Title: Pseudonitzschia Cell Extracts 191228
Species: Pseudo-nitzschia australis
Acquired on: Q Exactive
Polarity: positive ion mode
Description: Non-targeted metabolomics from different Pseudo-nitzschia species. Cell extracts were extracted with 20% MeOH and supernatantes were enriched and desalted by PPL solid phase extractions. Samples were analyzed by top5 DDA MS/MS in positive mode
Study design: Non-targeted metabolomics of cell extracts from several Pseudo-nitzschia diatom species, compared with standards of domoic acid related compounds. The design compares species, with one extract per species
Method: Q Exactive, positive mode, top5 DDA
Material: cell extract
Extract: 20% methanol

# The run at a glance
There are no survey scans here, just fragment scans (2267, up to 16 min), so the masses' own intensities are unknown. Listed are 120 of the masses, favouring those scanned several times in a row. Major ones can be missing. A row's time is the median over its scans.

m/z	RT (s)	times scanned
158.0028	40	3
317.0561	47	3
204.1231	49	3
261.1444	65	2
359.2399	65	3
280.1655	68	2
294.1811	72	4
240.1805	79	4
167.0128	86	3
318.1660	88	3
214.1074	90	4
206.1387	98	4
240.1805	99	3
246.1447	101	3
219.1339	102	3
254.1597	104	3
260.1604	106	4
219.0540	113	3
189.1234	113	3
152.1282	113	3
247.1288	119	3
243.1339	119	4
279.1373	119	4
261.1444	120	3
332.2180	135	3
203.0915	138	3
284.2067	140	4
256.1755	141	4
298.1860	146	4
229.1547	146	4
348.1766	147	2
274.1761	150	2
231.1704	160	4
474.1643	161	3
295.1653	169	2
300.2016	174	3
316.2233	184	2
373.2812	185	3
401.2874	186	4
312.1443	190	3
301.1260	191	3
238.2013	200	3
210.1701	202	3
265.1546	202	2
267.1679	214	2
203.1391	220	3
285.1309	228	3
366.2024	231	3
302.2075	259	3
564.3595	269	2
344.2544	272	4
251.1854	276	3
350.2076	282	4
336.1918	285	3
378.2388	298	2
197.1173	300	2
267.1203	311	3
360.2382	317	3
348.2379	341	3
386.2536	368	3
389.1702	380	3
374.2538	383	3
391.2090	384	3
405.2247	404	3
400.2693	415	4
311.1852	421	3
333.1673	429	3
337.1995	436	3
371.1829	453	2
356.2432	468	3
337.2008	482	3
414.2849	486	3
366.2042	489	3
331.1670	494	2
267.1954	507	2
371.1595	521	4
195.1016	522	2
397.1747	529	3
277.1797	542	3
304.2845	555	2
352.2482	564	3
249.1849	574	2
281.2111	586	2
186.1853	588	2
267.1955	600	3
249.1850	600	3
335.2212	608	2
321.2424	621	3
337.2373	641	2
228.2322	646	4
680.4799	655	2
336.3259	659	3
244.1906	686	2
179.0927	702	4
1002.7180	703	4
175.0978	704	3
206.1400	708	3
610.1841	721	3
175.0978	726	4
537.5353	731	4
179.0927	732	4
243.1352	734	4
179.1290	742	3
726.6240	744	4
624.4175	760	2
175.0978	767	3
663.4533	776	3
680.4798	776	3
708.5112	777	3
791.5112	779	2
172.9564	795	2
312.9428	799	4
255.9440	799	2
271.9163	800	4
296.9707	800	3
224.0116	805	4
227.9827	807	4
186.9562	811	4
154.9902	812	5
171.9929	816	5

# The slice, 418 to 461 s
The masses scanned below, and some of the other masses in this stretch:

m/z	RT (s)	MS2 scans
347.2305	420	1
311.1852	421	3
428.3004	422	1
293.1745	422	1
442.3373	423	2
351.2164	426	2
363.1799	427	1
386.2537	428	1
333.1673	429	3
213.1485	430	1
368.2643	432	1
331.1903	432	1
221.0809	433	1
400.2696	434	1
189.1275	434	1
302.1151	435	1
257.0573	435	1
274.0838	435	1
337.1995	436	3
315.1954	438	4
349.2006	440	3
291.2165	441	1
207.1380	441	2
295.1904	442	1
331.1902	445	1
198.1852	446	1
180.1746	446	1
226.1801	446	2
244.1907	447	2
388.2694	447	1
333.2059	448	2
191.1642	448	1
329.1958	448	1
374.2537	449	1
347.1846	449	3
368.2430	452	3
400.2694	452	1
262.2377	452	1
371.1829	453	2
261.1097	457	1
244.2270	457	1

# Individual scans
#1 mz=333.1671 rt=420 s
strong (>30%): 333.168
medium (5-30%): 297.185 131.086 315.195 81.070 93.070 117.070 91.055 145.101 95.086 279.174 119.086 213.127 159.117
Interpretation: The ion is C17H26NaO5+. This ion alone may not settle the call.
Peak assignments:
81.070 = C6H9+
91.055 = C7H7+
93.070 = C7H9+
95.086 = C7H11+
117.070 = C9H9+
119.086 = C9H11+
131.086 = C10H11+
145.101 = C11H13+
159.117 = C12H15+
213.127 = C15H17O+
333.168 = precursor

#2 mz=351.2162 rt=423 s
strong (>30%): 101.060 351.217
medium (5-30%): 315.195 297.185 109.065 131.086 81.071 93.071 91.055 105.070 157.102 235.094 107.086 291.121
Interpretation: The ion is C20H31O5+. This ion alone may not settle the call.
Peak assignments:
81.071 = C6H9+
91.055 = C7H7+
93.071 = C7H9+
101.060 = C5H9O2+
105.070 = C8H9+
107.086 = C8H11+
109.065 = C7H9O+
131.086 = C10H11+
157.102 = C12H13+
297.185 = C20H25O2+ (3 H2O lost)
351.217 = precursor

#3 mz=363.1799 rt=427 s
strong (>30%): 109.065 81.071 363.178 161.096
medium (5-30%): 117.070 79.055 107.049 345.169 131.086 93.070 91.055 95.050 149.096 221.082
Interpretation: Likely formula C20H26O6 ([M+H]+, ion C20H27O6+).
Peak assignments:
79.055 = C6H7+
81.071 = C6H9+
91.055 = C7H7+
93.070 = C7H9+
95.050 = C6H7O+
107.049 = C7H7O+
109.065 = C7H9O+
117.070 = C9H9+
131.086 = C10H11+
149.096 = C10H13O+
161.096 = C11H13O+
221.082 = C12H13O4+
363.178 = precursor

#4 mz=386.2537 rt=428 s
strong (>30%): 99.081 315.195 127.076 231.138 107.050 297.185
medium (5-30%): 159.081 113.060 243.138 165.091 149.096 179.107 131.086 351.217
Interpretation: Likely formula C20H32O6 ([M+NH4]+, ion C20H36NO6+).
Peak assignments:
99.081 = C6H11O+
107.050 = C7H7O+
113.060 = C6H9O2+
127.076 = C7H11O2+
131.086 = C10H11+
149.096 = C10H13O+
159.081 = C11H11O+
165.091 = C10H13O2+
179.107 = C11H15O2+
297.185 = C20H25O2+
315.195 = C20H27O3+
351.217 = C20H31O5+ (H2O + NH3 lost)

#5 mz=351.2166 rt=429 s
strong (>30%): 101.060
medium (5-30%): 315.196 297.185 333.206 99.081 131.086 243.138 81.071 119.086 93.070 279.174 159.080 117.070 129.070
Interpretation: Elutes with scan 4, and the two masses fit one molecule, C20H32O6, as [M+NH4]+ there and [M+H-H2O]+ here. So this ion is probably C20H31O5+.
Peak assignments:
81.071 = C6H9+
93.070 = C7H9+
99.081 = C6H11O+
101.060 = C5H9O2+
117.070 = C9H9+
119.086 = C9H11+
129.070 = C10H9+
131.086 = C10H11+
159.080 = C11H11O+
279.174 = C20H23O+
297.185 = C20H25O2+ (3 H2O lost)
315.196 = C20H27O3+ (2 H2O lost)

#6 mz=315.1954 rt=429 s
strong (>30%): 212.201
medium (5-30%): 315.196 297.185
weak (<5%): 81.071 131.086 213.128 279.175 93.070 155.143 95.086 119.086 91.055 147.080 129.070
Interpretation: Ion formula probably C20H27O3+. Much of the strong signal is not assigned to this ion.

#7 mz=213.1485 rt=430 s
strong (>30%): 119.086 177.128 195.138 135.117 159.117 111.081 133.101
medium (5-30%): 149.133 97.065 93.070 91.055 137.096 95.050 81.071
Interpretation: Likely formula C12H20O3 ([M+H]+, ion C12H21O3+).
Peak assignments:
81.071 = C6H9+
91.055 = C7H7+
93.070 = C7H9+
95.050 = C6H7O+
97.065 = C6H9O+
111.081 = C7H11O+
119.086 = C9H11+
133.101 = C10H13+
135.117 = C10H15+ (C2H6O3 lost)
137.096 = C9H13O+ (C3H8O2 lost)
149.133 = C11H17+ (CH2O2 + H2O lost)
159.117 = C12H15+ (3 H2O lost)
177.128 = C12H17O+ (2 H2O lost)
195.138 = C12H19O2+ (H2O lost)

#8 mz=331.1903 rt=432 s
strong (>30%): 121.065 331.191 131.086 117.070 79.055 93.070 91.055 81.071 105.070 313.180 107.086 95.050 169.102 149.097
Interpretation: The ion is C20H27O4+.
Peak assignments:
79.055 = C6H7+
81.071 = C6H9+
91.055 = C7H7+
93.070 = C7H9+
95.050 = C6H7O+
105.070 = C8H9+
107.086 = C8H11+
117.070 = C9H9+
121.065 = C8H9O+
131.086 = C10H11+
149.097 = C10H13O+
169.102 = C13H13+
313.180 = C20H25O3+ (H2O lost)
331.191 = precursor

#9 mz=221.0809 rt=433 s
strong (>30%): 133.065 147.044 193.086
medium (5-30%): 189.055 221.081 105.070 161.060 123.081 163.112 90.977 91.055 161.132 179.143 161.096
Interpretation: The ion is C12H13O4+.
Peak assignments:
91.055 = C7H7+
105.070 = C8H9+
123.081 = C8H11O+ (C4H2O3 lost)
133.065 = C9H9O+ (C3H4O3 lost)
147.044 = C9H7O2+ (C3H6O2 lost)
161.060 = C10H9O2+ (C2H4O2 lost)
189.055 = C11H9O3+ (CH4O lost)
193.086 = C11H13O3+ (CO lost)
221.081 = precursor

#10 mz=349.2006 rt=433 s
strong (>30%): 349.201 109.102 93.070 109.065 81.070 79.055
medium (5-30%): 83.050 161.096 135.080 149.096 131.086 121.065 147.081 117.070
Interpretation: Likely formula C20H28O5 ([M+H]+, ion C20H29O5+).
Peak assignments:
79.055 = C6H7+
81.070 = C6H9+
83.050 = C5H7O+
93.070 = C7H9+
109.065 = C7H9O+
109.102 = C8H13+
117.070 = C9H9+
121.065 = C8H9O+
131.086 = C10H11+
135.080 = C9H11O+
147.081 = C10H11O+
149.096 = C10H13O+
161.096 = C11H13O+
349.201 = precursor

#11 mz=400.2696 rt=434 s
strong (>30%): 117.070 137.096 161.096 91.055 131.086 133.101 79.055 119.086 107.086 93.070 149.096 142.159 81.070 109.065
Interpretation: The ion is C21H38NO6+.
Peak assignments:
79.055 = C6H7+
81.070 = C6H9+
91.055 = C7H7+
93.070 = C7H9+
107.086 = C8H11+
109.065 = C7H9O+
117.070 = C9H9+
119.086 = C9H11+
131.086 = C10H11+
133.101 = C10H13+
137.096 = C9H13O+
149.096 = C10H13O+
161.096 = C11H13O+

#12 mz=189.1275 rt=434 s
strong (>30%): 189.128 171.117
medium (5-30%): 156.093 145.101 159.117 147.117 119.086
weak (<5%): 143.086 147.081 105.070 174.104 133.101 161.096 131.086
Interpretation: The ion is C13H17O+.
Peak assignments:
105.070 = C8H9+ (C5H8O lost)
119.086 = C9H11+ (C4H6O lost)
133.101 = C10H13+ (C3H4O lost)
143.086 = C11H11+ (C2H6O lost)
145.101 = C11H13+ (C2H4O lost)
147.081 = C10H11O+ (C3H6 lost)
147.117 = C11H15+ (C2H2O lost)
156.093 = C12H12+•
159.117 = C12H15+ (CH2O lost)
171.117 = C13H15+ (H2O lost)
189.128 = precursor

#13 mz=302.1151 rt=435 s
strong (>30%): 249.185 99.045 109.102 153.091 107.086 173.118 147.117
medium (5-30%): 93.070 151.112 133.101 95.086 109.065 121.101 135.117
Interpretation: Fragments with one fitting formula: 173.118 C9H17O3+, 151.112 C10H15O+, 147.117 C11H15+, 135.117 C10H15+, 133.101 C10H13+, 121.101 C9H13+, 109.102 C8H13+, 109.065 C7H9O+, 107.086 C8H11+, 99.045 C5H7O2+, 95.086 C7H11+, 93.070 C7H9+. Formula: undetermined. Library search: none.

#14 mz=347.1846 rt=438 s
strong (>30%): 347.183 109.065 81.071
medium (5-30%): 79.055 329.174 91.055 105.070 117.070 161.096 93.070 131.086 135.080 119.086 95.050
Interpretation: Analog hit: 4-Androsten-11beta-ol-3,17-dione | CC12CC(O)C3C(CC=C4CC(=O)CCC43C)C1CCC2=O | [M+H]+ | delta +43.9898 | +CO2. Ion C20H27O5+, neutral C20H26O5. The scaffold is a hypothesis.
Peak assignments:
79.055 = C6H7+
81.071 = C6H9+
91.055 = C7H7+
93.070 = C7H9+
95.050 = C6H7O+
105.070 = C8H9+
109.065 = C7H9O+
117.070 = C9H9+
119.086 = C9H11+
131.086 = C10H11+
135.080 = C9H11O+
161.096 = C11H13O+
347.183 = precursor

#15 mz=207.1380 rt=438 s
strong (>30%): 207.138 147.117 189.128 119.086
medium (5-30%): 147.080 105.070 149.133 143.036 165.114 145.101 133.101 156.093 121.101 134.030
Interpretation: The ion is C13H19O2+.
Peak assignments:
105.070 = C8H9+
119.086 = C9H11+ (C4H8O2 lost)
121.101 = C9H13+ (C4H6O2 lost)
133.101 = C10H13+ (C3H6O2 lost)
145.101 = C11H13+ (C2H6O2 lost)
147.080 = C10H11O+ (C3H8O lost)
147.117 = C11H15+ (C2H4O2 lost)
149.133 = C11H17+ (C2H2O2 lost)
156.093 = C12H12+•
189.128 = C13H17O+ (H2O lost)
207.138 = precursor

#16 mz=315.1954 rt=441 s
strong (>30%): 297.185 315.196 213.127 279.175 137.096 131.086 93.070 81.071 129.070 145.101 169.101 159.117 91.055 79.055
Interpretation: The ion is C20H27O3+.
Peak assignments:
79.055 = C6H7+
81.071 = C6H9+
91.055 = C7H7+
93.070 = C7H9+
129.070 = C10H9+
131.086 = C10H11+
137.096 = C9H13O+
145.101 = C11H13+
159.117 = C12H15+
169.101 = C13H13+
213.127 = C15H17O+
279.175 = C20H23O+ (2 H2O lost)
297.185 = C20H25O2+ (H2O lost)
315.196 = precursor

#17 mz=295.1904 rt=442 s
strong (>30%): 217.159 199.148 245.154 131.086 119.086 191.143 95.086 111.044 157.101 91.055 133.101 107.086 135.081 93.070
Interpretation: Ion formula probably C17H27O4+. The call may need more than this one scan.
Peak assignments:
91.055 = C7H7+
93.070 = C7H9+
95.086 = C7H11+
107.086 = C8H11+
111.044 = C6H7O2+
119.086 = C9H11+
131.086 = C10H11+
133.101 = C10H13+
135.081 = C9H11O+
157.101 = C12H13+
191.143 = C13H19O+
199.148 = C15H19+
217.159 = C15H21O+ (C2H6O3 lost)
245.154 = C16H21O2+

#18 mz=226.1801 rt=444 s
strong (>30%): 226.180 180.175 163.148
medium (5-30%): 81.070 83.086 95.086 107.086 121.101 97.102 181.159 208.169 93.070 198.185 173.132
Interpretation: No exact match. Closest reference: Brassylic acid, O=C(O)CCCCCCCCCCCC(=O)O ([M+H-H2O]+ 227.1642), shifted by -0.9840 (+HN -O). Ion formula C13H24NO2+. Suggests O replaced by NH (such as acid to amide). The link is tentative.
Peak assignments:
81.070 = C6H9+
83.086 = C6H11+
93.070 = C7H9+
95.086 = C7H11+
97.102 = C7H13+
107.086 = C8H11+
121.101 = C9H13+
163.148 = C12H19+ (CH5NO2 lost)
173.132 = C13H17+ (2 H2O + NH3 lost)
180.175 = C12H22N+ (CH2O2 lost)
181.159 = C12H21O+ (CH3NO lost)
208.169 = C13H22NO+ (H2O lost)
226.180 = precursor

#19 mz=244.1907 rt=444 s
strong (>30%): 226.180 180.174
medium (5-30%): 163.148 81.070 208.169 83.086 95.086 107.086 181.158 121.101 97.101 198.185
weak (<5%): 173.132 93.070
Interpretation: Likely formula C13H25NO3 ([M+H]+, ion C13H26NO3+). Likely class: Fatty Acyls.
Peak assignments:
81.070 = C6H9+
83.086 = C6H11+
95.086 = C7H11+
97.101 = C7H13+
107.086 = C8H11+
121.101 = C9H13+
163.148 = C12H19+
173.132 = C13H17+
180.174 = C12H22N+ (CH2O2 + H2O lost)
181.158 = C12H21O+ (CH5NO2 lost)
198.185 = C12H24NO+ (CH2O2 lost)
208.169 = C13H22NO+ (2 H2O lost)
226.180 = C13H24NO2+ (H2O lost)
Possible structures for C13H25NO3 [M+H]+ (probability):
13-amino-13-oxotridecanoic acid, NC(=O)CCCCCCCCCCCC(=O)O (in silico), p=0.21
other, p=0.79

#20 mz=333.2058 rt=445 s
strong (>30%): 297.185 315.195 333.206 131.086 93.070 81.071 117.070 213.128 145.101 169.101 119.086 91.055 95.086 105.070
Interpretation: The ion is C20H29O4+.
Peak assignments:
81.071 = C6H9+
91.055 = C7H7+
93.070 = C7H9+
95.086 = C7H11+
105.070 = C8H9+
117.070 = C9H9+
119.086 = C9H11+
131.086 = C10H11+
145.101 = C11H13+
169.101 = C13H13+
213.128 = C15H17O+
297.185 = C20H25O2+ (2 H2O lost)
315.195 = C20H27O3+ (H2O lost)
333.206 = precursor

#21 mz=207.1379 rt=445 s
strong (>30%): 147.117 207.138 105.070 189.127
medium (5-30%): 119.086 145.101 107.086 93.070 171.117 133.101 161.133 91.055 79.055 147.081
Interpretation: The ion is C13H19O2+.
Peak assignments:
79.055 = C6H7+
91.055 = C7H7+
93.070 = C7H9+
105.070 = C8H9+
107.086 = C8H11+
119.086 = C9H11+ (C4H8O2 lost)
133.101 = C10H13+ (C3H6O2 lost)
145.101 = C11H13+ (C2H6O2 lost)
147.081 = C10H11O+ (C3H8O lost)
147.117 = C11H15+ (C2H4O2 lost)
161.133 = C12H17+ (CH2O2 lost)
171.117 = C13H15+ (2 H2O lost)
189.127 = C13H17O+ (H2O lost)
207.138 = precursor

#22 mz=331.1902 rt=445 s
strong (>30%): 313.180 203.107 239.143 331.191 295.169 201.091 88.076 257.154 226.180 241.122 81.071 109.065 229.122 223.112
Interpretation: The ion is C20H27O4+.
Peak assignments:
81.071 = C6H9+
109.065 = C7H9O+
201.091 = C13H13O2+
203.107 = C13H15O2+
229.122 = C15H17O2+
239.143 = C17H19O+ (C3H8O3 lost)
241.122 = C16H17O2+ (C4H10O2 lost)
257.154 = C17H21O2+ (C3H6O2 lost)
295.169 = C20H23O2+ (2 H2O lost)
313.180 = C20H25O3+ (H2O lost)
331.191 = precursor

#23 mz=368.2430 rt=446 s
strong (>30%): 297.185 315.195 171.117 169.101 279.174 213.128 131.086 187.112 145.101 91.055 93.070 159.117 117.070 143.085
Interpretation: Likely formula C20H30O5 ([M+NH4]+, ion C20H34NO5+).
Peak assignments:
91.055 = C7H7+
93.070 = C7H9+
117.070 = C9H9+
131.086 = C10H11+
143.085 = C11H11+
145.101 = C11H13+
159.117 = C12H15+
169.101 = C13H13+
171.117 = C13H15+
187.112 = C13H15O+
279.174 = C20H23O+
297.185 = C20H25O2+
315.195 = C20H27O3+ (2 H2O + NH3 lost)
Possible structures for C20H30O5 [M+NH4]+ (probability):
TXA3, CCC=CCC(O)C=CC1OC2CC(O2)C1CC=CCCCC(=O)O, p=0.19
other, p=0.81

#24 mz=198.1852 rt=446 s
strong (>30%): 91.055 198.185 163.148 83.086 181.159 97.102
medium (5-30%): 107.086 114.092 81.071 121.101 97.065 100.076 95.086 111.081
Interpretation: The ion is C12H24NO+.
Peak assignments:
81.071 = C6H9+
83.086 = C6H11+
91.055 = C7H7+
95.086 = C7H11+
97.065 = C6H9O+
97.102 = C7H13+
100.076 = C5H10NO+ (C7H14 lost)
107.086 = C8H11+
111.081 = C7H11O+ (C5H13N lost)
114.092 = C6H12NO+ (C6H12 lost)
121.101 = C9H13+
163.148 = C12H19+ (H2O + NH3 lost)
181.159 = C12H21O+ (NH3 lost)
198.185 = precursor

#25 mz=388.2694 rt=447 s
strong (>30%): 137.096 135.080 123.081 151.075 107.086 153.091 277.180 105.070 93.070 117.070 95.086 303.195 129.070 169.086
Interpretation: Likely formula C20H34O6 ([M+NH4]+, ion C20H38NO6+).
Peak assignments:
93.070 = C7H9+
95.086 = C7H11+
105.070 = C8H9+
107.086 = C8H11+
117.070 = C9H9+
123.081 = C8H11O+
129.070 = C10H9+
135.080 = C9H11O+
137.096 = C9H13O+
151.075 = C9H11O2+
153.091 = C9H13O2+
169.086 = C9H13O3+
277.180 = C17H25O3+
303.195 = C19H27O3+

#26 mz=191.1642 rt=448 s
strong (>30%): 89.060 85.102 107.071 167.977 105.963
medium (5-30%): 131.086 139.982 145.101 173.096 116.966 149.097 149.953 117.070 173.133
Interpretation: Likely formula C10H22O3 ([M+H]+, ion C10H23O3+).
Peak assignments:
85.102 = C6H13+
89.060 = C4H9O2+
107.071 = C4H11O3+ (C6H12 lost)
Possible structures for C10H22O3 [M+H]+ (probability):
2-[2-(Hexyloxy)ethoxy]ethanol, CCCCCCOCCOCCO, p=0.27
2-[2-(3-methylpentoxy)ethoxy]ethanol, CCC(C)CCOCCOCCO, p=0.04
other, p=0.69

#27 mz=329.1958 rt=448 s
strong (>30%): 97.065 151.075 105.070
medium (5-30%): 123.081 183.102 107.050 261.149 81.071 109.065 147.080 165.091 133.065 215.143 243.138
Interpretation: Likely formula C17H28O6 ([M+H]+, ion C17H29O6+).
Peak assignments:
81.071 = C6H9+
97.065 = C6H9O+
105.070 = C8H9+
107.050 = C7H7O+
109.065 = C7H9O+
123.081 = C8H11O+
133.065 = C9H9O+
147.080 = C10H11O+
151.075 = C9H11O2+
165.091 = C10H13O2+
183.102 = C10H15O3+
215.143 = C15H19O+
243.138 = C16H19O2+
261.149 = C16H21O3+

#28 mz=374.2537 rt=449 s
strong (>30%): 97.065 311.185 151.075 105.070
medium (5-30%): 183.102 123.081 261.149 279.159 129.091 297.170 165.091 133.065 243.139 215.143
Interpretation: Likely formula C19H32O6 ([M+NH4]+, ion C19H36NO6+).
Peak assignments:
97.065 = C6H9O+
105.070 = C8H9+
123.081 = C8H11O+
129.091 = C7H13O2+
133.065 = C9H9O+
151.075 = C9H11O2+
165.091 = C10H13O2+
183.102 = C10H15O3+
243.139 = C16H19O2+
261.149 = C16H21O3+
279.159 = C16H23O4+
297.170 = C16H25O5+
311.185 = C17H27O5+

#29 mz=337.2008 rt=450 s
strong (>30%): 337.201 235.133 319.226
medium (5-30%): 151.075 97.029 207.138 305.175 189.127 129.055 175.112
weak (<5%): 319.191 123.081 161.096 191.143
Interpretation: The ion is C19H29O5+.
Peak assignments:
97.029 = C5H5O2+
123.081 = C8H11O+
129.055 = C6H9O3+
151.075 = C9H11O2+
161.096 = C11H13O+
175.112 = C12H15O+
189.127 = C13H17O+
191.143 = C13H19O+
207.138 = C13H19O2+
235.133 = C14H19O3+
305.175 = C18H25O4+ (CH4O lost)
319.191 = C19H27O4+ (H2O lost)
337.201 = precursor

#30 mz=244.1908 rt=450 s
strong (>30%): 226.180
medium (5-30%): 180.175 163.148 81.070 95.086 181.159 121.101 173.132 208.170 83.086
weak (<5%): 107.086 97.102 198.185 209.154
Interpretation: Likely formula C13H25NO3 ([M+H]+, ion C13H26NO3+). Likely class: Fatty Acyls.
Peak assignments:
81.070 = C6H9+
83.086 = C6H11+
95.086 = C7H11+
97.102 = C7H13+
107.086 = C8H11+
121.101 = C9H13+
163.148 = C12H19+
173.132 = C13H17+
180.175 = C12H22N+ (CH2O2 + H2O lost)
181.159 = C12H21O+ (CH5NO2 lost)
198.185 = C12H24NO+ (CH2O2 lost)
208.170 = C13H22NO+ (2 H2O lost)
226.180 = C13H24NO2+ (H2O lost)
Possible structures for C13H25NO3 [M+H]+ (probability):
13-amino-13-oxotridecanoic acid, NC(=O)CCCCCCCCCCCC(=O)O (in silico), p=0.21
other, p=0.79

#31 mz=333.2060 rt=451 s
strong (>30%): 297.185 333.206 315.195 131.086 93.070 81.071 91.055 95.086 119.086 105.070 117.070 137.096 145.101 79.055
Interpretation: The ion is C20H29O4+.
Peak assignments:
79.055 = C6H7+
81.071 = C6H9+
91.055 = C7H7+
93.070 = C7H9+
95.086 = C7H11+
105.070 = C8H9+
117.070 = C9H9+
119.086 = C9H11+
131.086 = C10H11+
137.096 = C9H13O+
145.101 = C11H13+
297.185 = C20H25O2+ (2 H2O lost)
315.195 = C20H27O3+ (H2O lost)
333.206 = precursor

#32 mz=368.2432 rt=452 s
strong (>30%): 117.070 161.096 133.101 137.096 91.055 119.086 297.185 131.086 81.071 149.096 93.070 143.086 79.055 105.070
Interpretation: Likely formula C20H30O5 ([M+NH4]+, ion C20H34NO5+).
Peak assignments:
79.055 = C6H7+
81.071 = C6H9+
91.055 = C7H7+
93.070 = C7H9+
105.070 = C8H9+
117.070 = C9H9+
119.086 = C9H11+
131.086 = C10H11+
133.101 = C10H13+
137.096 = C9H13O+
143.086 = C11H11+
149.096 = C10H13O+
161.096 = C11H13O+
297.185 = C20H25O2+
Possible structures for C20H30O5 [M+NH4]+ (probability):
TXA3, CCC=CCC(O)C=CC1OC2CC(O2)C1CC=CCCCC(=O)O, p=0.42
other, p=0.58

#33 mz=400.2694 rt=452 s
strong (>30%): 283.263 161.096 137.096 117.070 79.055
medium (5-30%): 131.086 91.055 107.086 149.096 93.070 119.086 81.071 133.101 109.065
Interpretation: Likely formula C21H34O6 ([M+NH4]+, ion C21H38NO6+).
Peak assignments:
79.055 = C6H7+
81.071 = C6H9+
91.055 = C7H7+
93.070 = C7H9+
107.086 = C8H11+
109.065 = C7H9O+
117.070 = C9H9+
119.086 = C9H11+
131.086 = C10H11+
133.101 = C10H13+
137.096 = C9H13O+
149.096 = C10H13O+
161.096 = C11H13O+
283.263 = C18H35O2+

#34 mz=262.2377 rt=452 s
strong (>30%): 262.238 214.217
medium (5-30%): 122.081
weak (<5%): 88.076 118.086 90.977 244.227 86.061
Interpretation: Likely formula C14H31NO3 ([M+H]+, ion C14H32NO3+).
Peak assignments:
88.076 = C4H10NO+
118.086 = C5H12NO2+
122.081 = C4H12NO3+
214.217 = C13H28NO+ (CH4O2 lost)
244.227 = C14H30NO2+ (H2O lost)
262.238 = precursor
Possible structures for C14H31NO3 [M+H]+ (probability):
N,N-bis(2-hydroxyethyl)decan-1-amine oxide, CCCCCCCCCC[N+]([O-])(CCO)CCO, p=0.35
other, p=0.65

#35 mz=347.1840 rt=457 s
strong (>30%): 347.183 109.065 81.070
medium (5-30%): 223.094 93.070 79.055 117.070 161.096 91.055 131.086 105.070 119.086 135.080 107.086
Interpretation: Fragments with one fitting formula: 135.080 C9H11O+, 131.086 C10H11+, 119.086 C9H11+, 117.070 C9H9+, 109.065 C7H9O+, 107.086 C8H11+, 105.070 C8H9+, 93.070 C7H9+, 91.055 C7H7+, 81.070 C6H9+. Commonly read as 91.055 (benzyl or tropylium), though other structures fit. Formula candidates: C18H28NaO5+ 0.15. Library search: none.

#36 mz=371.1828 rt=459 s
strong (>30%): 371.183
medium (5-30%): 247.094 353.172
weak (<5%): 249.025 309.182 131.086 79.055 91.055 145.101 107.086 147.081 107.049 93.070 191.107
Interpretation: The ion is C20H28NaO5+.
Peak assignments:
79.055 = C6H7+
91.055 = C7H7+
93.070 = C7H9+
107.049 = C7H7O+
107.086 = C8H11+
131.086 = C10H11+
145.101 = C11H13+
147.081 = C10H11O+
191.107 = C12H15O2+
247.094 = C12H16NaO4+
309.182 = C19H26NaO2+ (CH2O3 lost)
353.172 = C20H26NaO4+ (H2O lost)
371.183 = precursor

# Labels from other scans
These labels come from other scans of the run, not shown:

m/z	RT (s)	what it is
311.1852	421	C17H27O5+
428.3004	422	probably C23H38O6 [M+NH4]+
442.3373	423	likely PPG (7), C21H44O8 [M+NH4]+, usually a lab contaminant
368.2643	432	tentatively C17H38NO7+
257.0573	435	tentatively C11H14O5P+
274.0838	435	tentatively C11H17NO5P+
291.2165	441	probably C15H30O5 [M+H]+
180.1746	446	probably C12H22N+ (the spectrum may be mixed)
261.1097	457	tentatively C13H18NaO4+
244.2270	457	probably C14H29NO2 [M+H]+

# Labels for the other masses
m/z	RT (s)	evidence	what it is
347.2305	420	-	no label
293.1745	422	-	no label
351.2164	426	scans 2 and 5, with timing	probably [M+H-H2O]+ of the molecule that gives 386.2537 (C20H32O6)
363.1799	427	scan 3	probably C20H26O6 [M+H]+
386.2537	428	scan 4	probably C20H32O6 [M+NH4]+
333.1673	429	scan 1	probably C17H26NaO5+
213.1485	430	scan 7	probably C12H20O3 [M+H]+
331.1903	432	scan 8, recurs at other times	C20H27O4+ (perhaps background, or a peak's tail)
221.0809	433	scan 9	C12H13O4+
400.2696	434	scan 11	C21H38NO6+
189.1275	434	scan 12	C13H17O+
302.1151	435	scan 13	no label
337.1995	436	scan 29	C19H29O5+
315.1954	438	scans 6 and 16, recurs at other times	tentatively C20H27O3+ (the spectrum may be mixed) (perhaps background, or a peak's tail)
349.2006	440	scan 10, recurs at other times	probably C20H28O5 [M+H]+ (perhaps background, or a peak's tail)
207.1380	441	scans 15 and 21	C13H19O2+
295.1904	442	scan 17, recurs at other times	tentatively C17H27O4+ (perhaps background, or a peak's tail)
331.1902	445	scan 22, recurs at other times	C20H27O4+ (perhaps background, or a peak's tail)
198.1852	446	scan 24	C12H24NO+
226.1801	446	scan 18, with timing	probably [M+H-H2O]+ of the molecule that gives 244.1907 (C13H25NO3)
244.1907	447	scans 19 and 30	probably C13H25NO3 [M+H]+
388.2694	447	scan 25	probably C20H34O6 [M+NH4]+
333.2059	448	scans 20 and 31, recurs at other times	C20H29O4+ (perhaps background, or a peak's tail)
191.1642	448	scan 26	probably C10H22O3 [M+H]+
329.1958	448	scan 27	probably C17H28O6 [M+H]+
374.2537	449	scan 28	probably C19H32O6 [M+NH4]+
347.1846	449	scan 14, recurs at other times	probably C20H26O5 [M+H]+ (perhaps background, or a peak's tail)
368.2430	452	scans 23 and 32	probably C20H30O5 [M+NH4]+
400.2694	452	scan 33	probably C21H34O6 [M+NH4]+
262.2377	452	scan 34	probably C14H31NO3 [M+H]+
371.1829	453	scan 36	C20H28NaO5+

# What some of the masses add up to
- At 428 s, 2 masses probably come from one molecule, C20H32O6: 386.2537 [M+NH4]+ and 351.2164 [M+H-H2O]+.
- At 447 s, 2 masses probably come from one molecule, C13H25NO3: 244.1907 [M+H]+ and 226.1801 [M+H-H2O]+.